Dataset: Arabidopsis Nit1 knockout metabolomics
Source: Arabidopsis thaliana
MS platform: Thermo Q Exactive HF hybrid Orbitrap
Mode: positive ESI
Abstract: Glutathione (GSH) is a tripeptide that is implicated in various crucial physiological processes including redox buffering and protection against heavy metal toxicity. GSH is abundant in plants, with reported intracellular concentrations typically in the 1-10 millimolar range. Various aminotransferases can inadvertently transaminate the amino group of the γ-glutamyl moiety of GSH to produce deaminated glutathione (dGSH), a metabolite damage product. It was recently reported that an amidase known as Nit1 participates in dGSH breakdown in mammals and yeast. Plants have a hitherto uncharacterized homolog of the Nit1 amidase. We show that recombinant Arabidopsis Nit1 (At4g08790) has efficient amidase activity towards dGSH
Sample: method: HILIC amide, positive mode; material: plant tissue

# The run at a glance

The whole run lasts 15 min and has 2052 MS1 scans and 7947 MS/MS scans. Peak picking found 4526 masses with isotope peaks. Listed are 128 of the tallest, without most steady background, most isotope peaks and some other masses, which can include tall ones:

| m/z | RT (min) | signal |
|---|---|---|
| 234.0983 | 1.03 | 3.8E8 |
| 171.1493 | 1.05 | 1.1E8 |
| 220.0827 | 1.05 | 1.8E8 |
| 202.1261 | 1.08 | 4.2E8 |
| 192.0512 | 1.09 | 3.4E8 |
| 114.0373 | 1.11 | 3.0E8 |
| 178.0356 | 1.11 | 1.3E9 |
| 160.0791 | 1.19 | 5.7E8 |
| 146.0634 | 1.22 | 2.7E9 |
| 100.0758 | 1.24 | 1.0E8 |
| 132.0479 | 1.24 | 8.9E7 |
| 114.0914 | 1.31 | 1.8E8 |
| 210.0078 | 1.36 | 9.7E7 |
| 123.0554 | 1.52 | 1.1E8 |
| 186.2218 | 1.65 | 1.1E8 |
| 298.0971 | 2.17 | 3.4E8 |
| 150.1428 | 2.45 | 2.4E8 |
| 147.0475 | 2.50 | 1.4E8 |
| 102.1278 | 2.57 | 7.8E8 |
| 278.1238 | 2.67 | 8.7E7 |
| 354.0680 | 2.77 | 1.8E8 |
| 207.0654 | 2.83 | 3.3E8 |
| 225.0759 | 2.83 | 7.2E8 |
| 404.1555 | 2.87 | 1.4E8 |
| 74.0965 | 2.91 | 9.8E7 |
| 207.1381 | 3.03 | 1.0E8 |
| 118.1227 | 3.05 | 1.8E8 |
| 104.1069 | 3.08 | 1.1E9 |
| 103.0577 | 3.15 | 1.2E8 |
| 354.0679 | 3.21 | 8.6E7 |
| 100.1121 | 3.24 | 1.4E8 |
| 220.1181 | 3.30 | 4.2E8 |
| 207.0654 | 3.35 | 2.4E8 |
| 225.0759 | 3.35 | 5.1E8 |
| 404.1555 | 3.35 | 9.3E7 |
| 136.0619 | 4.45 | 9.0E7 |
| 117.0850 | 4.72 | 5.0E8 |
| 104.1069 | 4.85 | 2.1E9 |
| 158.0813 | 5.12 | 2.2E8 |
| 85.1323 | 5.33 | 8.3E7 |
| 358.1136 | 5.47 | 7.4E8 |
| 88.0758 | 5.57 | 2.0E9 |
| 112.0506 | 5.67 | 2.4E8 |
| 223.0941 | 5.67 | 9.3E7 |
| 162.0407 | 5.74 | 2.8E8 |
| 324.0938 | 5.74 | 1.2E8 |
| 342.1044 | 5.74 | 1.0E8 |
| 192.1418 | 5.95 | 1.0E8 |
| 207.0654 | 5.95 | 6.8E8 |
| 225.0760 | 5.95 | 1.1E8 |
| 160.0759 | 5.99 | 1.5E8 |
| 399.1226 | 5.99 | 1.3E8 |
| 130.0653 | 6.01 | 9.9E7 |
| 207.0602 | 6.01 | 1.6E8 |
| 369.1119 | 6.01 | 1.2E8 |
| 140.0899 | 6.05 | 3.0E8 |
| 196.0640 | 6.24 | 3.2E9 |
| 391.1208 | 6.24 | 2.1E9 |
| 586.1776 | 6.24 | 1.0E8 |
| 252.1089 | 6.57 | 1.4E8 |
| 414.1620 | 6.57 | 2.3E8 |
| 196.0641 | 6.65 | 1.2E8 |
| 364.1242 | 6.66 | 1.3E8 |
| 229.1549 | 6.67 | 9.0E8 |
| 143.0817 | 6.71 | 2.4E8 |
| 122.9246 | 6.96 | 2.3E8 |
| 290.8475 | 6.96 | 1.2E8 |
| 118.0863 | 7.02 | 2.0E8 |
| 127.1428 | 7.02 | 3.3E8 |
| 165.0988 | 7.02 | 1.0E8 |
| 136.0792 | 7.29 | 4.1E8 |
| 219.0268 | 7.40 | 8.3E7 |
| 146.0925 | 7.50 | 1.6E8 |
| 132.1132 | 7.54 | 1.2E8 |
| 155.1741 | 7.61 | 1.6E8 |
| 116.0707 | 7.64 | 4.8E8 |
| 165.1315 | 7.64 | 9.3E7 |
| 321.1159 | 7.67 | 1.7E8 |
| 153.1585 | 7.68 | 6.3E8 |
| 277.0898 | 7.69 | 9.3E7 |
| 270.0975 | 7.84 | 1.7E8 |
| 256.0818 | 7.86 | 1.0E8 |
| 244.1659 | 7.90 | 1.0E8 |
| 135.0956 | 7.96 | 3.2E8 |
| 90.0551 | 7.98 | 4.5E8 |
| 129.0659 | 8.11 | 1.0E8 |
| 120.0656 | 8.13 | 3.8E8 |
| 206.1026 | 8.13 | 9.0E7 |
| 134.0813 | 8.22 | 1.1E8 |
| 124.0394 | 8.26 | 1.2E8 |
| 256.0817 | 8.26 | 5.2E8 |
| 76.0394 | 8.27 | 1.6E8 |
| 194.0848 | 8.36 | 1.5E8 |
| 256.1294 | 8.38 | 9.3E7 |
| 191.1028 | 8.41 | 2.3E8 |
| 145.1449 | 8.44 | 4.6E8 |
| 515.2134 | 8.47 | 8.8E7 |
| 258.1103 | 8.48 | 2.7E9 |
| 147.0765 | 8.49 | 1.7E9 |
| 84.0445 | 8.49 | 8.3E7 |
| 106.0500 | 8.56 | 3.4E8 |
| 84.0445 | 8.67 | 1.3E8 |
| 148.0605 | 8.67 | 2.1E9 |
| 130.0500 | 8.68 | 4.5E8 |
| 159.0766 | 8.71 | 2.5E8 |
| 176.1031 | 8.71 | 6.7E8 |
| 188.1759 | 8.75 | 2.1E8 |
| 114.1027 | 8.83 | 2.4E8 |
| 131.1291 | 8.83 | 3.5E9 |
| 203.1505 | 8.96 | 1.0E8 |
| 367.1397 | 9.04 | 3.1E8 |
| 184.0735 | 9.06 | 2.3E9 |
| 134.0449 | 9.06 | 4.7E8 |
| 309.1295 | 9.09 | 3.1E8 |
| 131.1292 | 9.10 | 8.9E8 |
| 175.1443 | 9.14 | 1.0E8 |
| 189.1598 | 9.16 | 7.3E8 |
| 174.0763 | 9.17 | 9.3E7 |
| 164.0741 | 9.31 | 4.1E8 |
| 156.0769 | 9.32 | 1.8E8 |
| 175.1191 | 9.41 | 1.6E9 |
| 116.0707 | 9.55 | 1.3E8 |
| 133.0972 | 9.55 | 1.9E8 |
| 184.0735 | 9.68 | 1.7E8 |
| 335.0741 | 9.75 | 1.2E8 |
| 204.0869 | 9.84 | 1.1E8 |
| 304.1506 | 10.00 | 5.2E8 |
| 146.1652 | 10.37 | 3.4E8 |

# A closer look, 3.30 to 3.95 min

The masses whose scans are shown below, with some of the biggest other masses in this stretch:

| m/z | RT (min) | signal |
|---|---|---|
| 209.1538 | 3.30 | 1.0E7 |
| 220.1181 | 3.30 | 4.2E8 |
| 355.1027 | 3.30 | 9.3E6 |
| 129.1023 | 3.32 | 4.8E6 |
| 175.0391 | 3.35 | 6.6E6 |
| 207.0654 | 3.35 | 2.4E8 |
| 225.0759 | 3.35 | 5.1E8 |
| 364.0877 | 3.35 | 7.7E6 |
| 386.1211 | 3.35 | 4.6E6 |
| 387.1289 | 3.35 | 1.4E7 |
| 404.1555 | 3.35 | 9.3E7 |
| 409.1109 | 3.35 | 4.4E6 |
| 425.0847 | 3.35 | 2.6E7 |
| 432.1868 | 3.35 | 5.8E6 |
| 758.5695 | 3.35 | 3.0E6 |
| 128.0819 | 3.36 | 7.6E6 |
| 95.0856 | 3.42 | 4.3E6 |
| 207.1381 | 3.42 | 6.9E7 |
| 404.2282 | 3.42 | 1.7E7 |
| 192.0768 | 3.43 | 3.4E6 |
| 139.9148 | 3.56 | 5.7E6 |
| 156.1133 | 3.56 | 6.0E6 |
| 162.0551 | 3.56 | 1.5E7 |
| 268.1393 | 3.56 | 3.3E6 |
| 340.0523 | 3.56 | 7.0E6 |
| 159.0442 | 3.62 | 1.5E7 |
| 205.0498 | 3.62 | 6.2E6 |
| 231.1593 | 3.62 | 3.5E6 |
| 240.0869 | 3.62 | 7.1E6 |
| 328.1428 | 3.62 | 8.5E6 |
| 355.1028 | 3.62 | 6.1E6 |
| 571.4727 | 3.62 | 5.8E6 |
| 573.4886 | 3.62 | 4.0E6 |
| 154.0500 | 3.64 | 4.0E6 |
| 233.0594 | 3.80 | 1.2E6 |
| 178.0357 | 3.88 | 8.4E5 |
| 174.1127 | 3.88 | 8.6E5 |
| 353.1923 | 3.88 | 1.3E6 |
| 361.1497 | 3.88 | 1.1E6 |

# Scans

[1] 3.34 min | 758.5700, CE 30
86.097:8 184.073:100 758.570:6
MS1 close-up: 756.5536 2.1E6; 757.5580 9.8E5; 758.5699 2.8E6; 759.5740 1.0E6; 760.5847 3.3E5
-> Assigned ions: 184.073 C5H15NO4P+, 86.097 C5H12N+. Level 3: PC 34:2 | C42H80NO8P | [M+H]+.

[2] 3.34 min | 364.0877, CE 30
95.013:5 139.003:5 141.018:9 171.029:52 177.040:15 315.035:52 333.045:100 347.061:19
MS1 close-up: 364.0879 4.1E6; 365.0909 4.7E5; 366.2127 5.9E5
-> Peaks explained: 347.061 C13H15O11+, 333.045 C12H13O11+, 315.035 C12H11O10+, 171.029 C7H7O5+. C13H18NO11+; most likely C13H14O11 as [M+NH4]+. No structure assigned.

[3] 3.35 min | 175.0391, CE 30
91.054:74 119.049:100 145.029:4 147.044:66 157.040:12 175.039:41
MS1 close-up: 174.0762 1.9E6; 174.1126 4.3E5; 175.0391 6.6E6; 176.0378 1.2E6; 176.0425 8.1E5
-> Fragment formulas: 147.044 C9H7O2+, 145.029 C9H5O2+, 119.049 C8H7O+, 91.054 C7H7+. Composition C10H7O3+; not identified further. May be an in-source fragment.

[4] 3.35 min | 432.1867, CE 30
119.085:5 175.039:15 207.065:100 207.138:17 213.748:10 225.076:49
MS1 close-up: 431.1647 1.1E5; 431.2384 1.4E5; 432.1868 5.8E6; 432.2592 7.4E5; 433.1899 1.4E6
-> Fragments: 225.076 C11H13O5+, 207.065 C11H11O4+. C19H30NO10+; most likely C19H26O10 as [M+NH4]+. No structure assigned.
Candidates for C19H26O10 [M+NH4]+, with the chance of each:
  CCOC1OC(COC(=O)C=Cc2cc(OC)c(O)c(OC)c2)C(O)C(O)C1O (in silico) (13%)
  CCOC1OC(CO)C(O)C(O)C1OC(=O)C=Cc1cc(OC)c(O)c(OC)c1 (5%)
  other (82%)

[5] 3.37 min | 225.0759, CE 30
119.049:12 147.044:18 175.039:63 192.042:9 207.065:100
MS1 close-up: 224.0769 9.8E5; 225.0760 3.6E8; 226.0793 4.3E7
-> Fragment formulas: 207.065 C11H11O4+, 175.039 C10H7O3+, 147.044 C9H7O2+. C11H12O5, seen as [M+H]+. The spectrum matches Sinapic acid, COc1cc(C=CC(=O)O)cc(OC)c1O (MSI level 2). Class: Phenylpropanoids and polyketides > Cinnamic acids and derivatives.

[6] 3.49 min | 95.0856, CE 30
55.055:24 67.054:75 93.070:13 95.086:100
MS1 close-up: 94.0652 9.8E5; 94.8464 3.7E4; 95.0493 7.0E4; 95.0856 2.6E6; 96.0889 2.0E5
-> Fragments: 67.054 C5H7+, 55.055 C4H7+. Composition C7H11+; not identified further.

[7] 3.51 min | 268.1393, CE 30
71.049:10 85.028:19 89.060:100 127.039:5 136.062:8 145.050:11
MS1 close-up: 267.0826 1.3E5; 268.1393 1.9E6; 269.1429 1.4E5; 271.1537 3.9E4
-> Assigned product ions: 145.050 C6H9O4+, 89.060 C4H9O2+, 85.028 C4H5O2+. Composition C10H22NO7+; not identified further.

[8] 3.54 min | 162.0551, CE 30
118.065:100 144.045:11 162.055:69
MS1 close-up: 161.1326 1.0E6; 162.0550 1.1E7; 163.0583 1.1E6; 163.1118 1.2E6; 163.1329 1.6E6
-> Fragments: 144.045 C9H6NO+, 118.065 C8H8N+. C9H7NO2, seen as [M+H]+. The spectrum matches Indole-3-carboxylic acid, O=C(O)c1c[nH]c2ccccc12 (MSI level 2). Class: Organoheterocyclic compounds / Indoles and derivatives.

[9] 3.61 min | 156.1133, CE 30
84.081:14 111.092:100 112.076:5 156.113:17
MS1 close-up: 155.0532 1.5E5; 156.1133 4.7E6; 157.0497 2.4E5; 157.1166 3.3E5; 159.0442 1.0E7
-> Fragments: 112.076 C6H10NO+, 111.092 C6H11N2+, 84.081 C5H10N+. C7H14N3O+; most likely C7H13N3O as [M+H]+. No structure assigned. Likely class: Carboxylic acids and derivatives.

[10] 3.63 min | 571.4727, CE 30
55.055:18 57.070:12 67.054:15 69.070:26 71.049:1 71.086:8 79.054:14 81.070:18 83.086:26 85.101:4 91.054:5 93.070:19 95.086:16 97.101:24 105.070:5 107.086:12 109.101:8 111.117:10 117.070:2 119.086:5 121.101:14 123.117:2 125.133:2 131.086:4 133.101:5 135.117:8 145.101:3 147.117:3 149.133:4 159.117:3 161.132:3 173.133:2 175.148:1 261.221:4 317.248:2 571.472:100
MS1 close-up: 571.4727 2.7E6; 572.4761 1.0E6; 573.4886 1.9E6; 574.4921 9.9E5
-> Fragment formulas: 97.101 C7H13+, 93.070 C7H9+, 83.086 C6H11+, 69.070 C5H9+. Composition C37H63O4+; not identified further. Likely class: Glycerolipids.

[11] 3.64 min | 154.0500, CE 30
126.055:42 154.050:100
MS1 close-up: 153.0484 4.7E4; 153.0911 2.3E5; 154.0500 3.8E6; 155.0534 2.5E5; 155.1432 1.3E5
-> Composition C7H8NO3+; not identified further. Likely class: Pyridines and derivatives.

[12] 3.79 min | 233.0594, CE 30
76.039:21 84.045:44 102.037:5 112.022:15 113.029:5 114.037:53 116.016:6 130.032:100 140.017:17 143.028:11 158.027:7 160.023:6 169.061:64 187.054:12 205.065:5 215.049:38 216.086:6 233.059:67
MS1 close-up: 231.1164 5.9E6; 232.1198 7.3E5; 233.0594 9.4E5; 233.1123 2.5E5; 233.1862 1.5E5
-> Assigned product ions: 215.049 C8H11N2O3S+, 169.061 C7H9N2O3+, 130.032 C5H8NOS+, 114.037 C5H8NS+, 84.045 C4H6NO+, 76.039 C2H6NO2+. Composition C8H13N2O4S+; not identified further. Likely class: Carboxylic acids and derivatives.

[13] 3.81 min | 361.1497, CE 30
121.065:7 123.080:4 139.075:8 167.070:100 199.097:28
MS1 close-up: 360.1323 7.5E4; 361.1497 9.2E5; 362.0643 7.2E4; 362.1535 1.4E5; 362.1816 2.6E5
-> Assigned ions: 199.097 C10H15O4+, 167.070 C9H11O3+, 139.075 C8H11O2+, 123.080 C8H11O+, 121.065 C8H9O+. C16H25O9+; most likely C16H24O9 as [M+H]+. No structure assigned.
Candidates for C16H24O9 [M+H]+, with the chance of each:
  COC(=O)C1=COC(OC2OC(CO)C(O)C(O)C2O)C2CCCC12 (in silico) (13%)
  other (87%)

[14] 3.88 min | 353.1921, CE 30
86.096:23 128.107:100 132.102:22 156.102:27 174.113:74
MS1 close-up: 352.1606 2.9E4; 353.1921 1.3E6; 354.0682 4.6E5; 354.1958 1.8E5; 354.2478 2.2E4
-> Assigned product ions: 174.113 C8H16NO3+, 156.102 C8H14NO2+, 128.107 C7H14NO+. Composition C14H29N2O8+; not identified further.

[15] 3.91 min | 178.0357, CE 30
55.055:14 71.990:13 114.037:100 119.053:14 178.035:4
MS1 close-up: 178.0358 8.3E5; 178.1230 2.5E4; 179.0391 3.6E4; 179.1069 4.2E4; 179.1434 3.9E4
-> Putatively sulforaphane (C6H11NOS2, [M+H]+): CS(=O)CCCCN=C=S. Belongs to Organosulfur compounds / Sulfoxides.

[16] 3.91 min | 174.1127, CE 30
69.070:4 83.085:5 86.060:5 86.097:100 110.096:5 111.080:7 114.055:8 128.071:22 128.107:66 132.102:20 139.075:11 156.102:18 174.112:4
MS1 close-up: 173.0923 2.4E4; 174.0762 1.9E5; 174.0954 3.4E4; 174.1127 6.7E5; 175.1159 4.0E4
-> Composition C8H16NO3+; not identified further. Likely class: Carboxylic acids and derivatives.

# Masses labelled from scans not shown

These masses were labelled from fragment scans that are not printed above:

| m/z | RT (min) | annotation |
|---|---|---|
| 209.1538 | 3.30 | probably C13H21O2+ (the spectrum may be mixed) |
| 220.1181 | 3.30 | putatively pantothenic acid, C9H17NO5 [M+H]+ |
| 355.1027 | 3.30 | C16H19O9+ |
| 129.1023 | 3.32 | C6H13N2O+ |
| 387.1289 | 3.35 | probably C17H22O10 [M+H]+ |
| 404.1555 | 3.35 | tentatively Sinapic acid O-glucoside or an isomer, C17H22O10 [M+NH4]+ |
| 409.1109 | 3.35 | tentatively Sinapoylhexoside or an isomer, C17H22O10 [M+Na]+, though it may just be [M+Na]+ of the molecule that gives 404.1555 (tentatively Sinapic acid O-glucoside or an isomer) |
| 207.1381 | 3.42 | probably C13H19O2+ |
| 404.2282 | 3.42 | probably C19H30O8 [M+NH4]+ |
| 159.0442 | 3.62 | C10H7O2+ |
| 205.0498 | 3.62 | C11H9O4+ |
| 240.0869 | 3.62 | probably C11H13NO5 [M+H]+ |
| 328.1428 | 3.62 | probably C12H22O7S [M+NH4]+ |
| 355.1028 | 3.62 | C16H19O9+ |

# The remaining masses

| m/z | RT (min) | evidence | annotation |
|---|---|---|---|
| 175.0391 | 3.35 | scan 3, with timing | C10H7O3+, probably an in-source fragment of the molecule that gives 225.0759 (putatively Sinapic acid) |
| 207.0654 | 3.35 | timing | probably [M+H-H2O]+ of the molecule that gives 225.0759 (putatively Sinapic acid) |
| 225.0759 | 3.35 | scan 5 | putatively Sinapic acid, C11H12O5 [M+H]+ |
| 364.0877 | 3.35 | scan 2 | probably C13H14O11 [M+NH4]+ |
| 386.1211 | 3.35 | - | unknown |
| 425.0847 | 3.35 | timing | probably [M+K]+ of the molecule that gives 404.1555 (tentatively Sinapic acid O-glucoside or an isomer) |
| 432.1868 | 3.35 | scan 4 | probably C19H26O10 [M+NH4]+ |
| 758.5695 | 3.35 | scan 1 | PC 34:2, C42H80NO8P [M+H]+ |
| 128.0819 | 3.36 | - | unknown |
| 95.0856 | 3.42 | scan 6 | C7H11+ |
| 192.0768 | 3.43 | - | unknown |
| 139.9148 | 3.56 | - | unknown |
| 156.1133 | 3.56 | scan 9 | probably C7H13N3O [M+H]+ |
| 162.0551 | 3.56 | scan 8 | putatively Indole-3-carboxylic acid, C9H7NO2 [M+H]+ |
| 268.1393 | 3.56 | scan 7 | C10H22NO7+ |
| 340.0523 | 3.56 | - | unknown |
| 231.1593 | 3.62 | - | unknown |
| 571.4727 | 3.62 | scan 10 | C37H63O4+ |
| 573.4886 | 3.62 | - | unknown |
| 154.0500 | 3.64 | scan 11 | C7H8NO3+ |
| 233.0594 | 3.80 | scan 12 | C8H13N2O4S+ |
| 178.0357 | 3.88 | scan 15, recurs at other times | putatively sulforaphane, C6H11NOS2 [M+H]+ (perhaps background, or a peak's tail) |
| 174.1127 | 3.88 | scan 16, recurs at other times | C8H16NO3+ (perhaps background, or a peak's tail) |
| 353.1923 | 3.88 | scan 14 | C14H29N2O8+ |
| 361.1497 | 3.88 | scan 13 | probably C16H24O9 [M+H]+ |

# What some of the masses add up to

- At 3.35 min, 3 masses probably come from one molecule, putatively Sinapic acid (C11H12O5): 225.0759 [M+H]+, 207.0654 [M+H-H2O]+ and 175.0391 fragment.
- At 3.35 min, 2 masses probably come from one molecule, tentatively Sinapic acid O-glucoside or an isomer (C17H22O10): 404.1555 [M+NH4]+ and 425.0847 [M+K]+.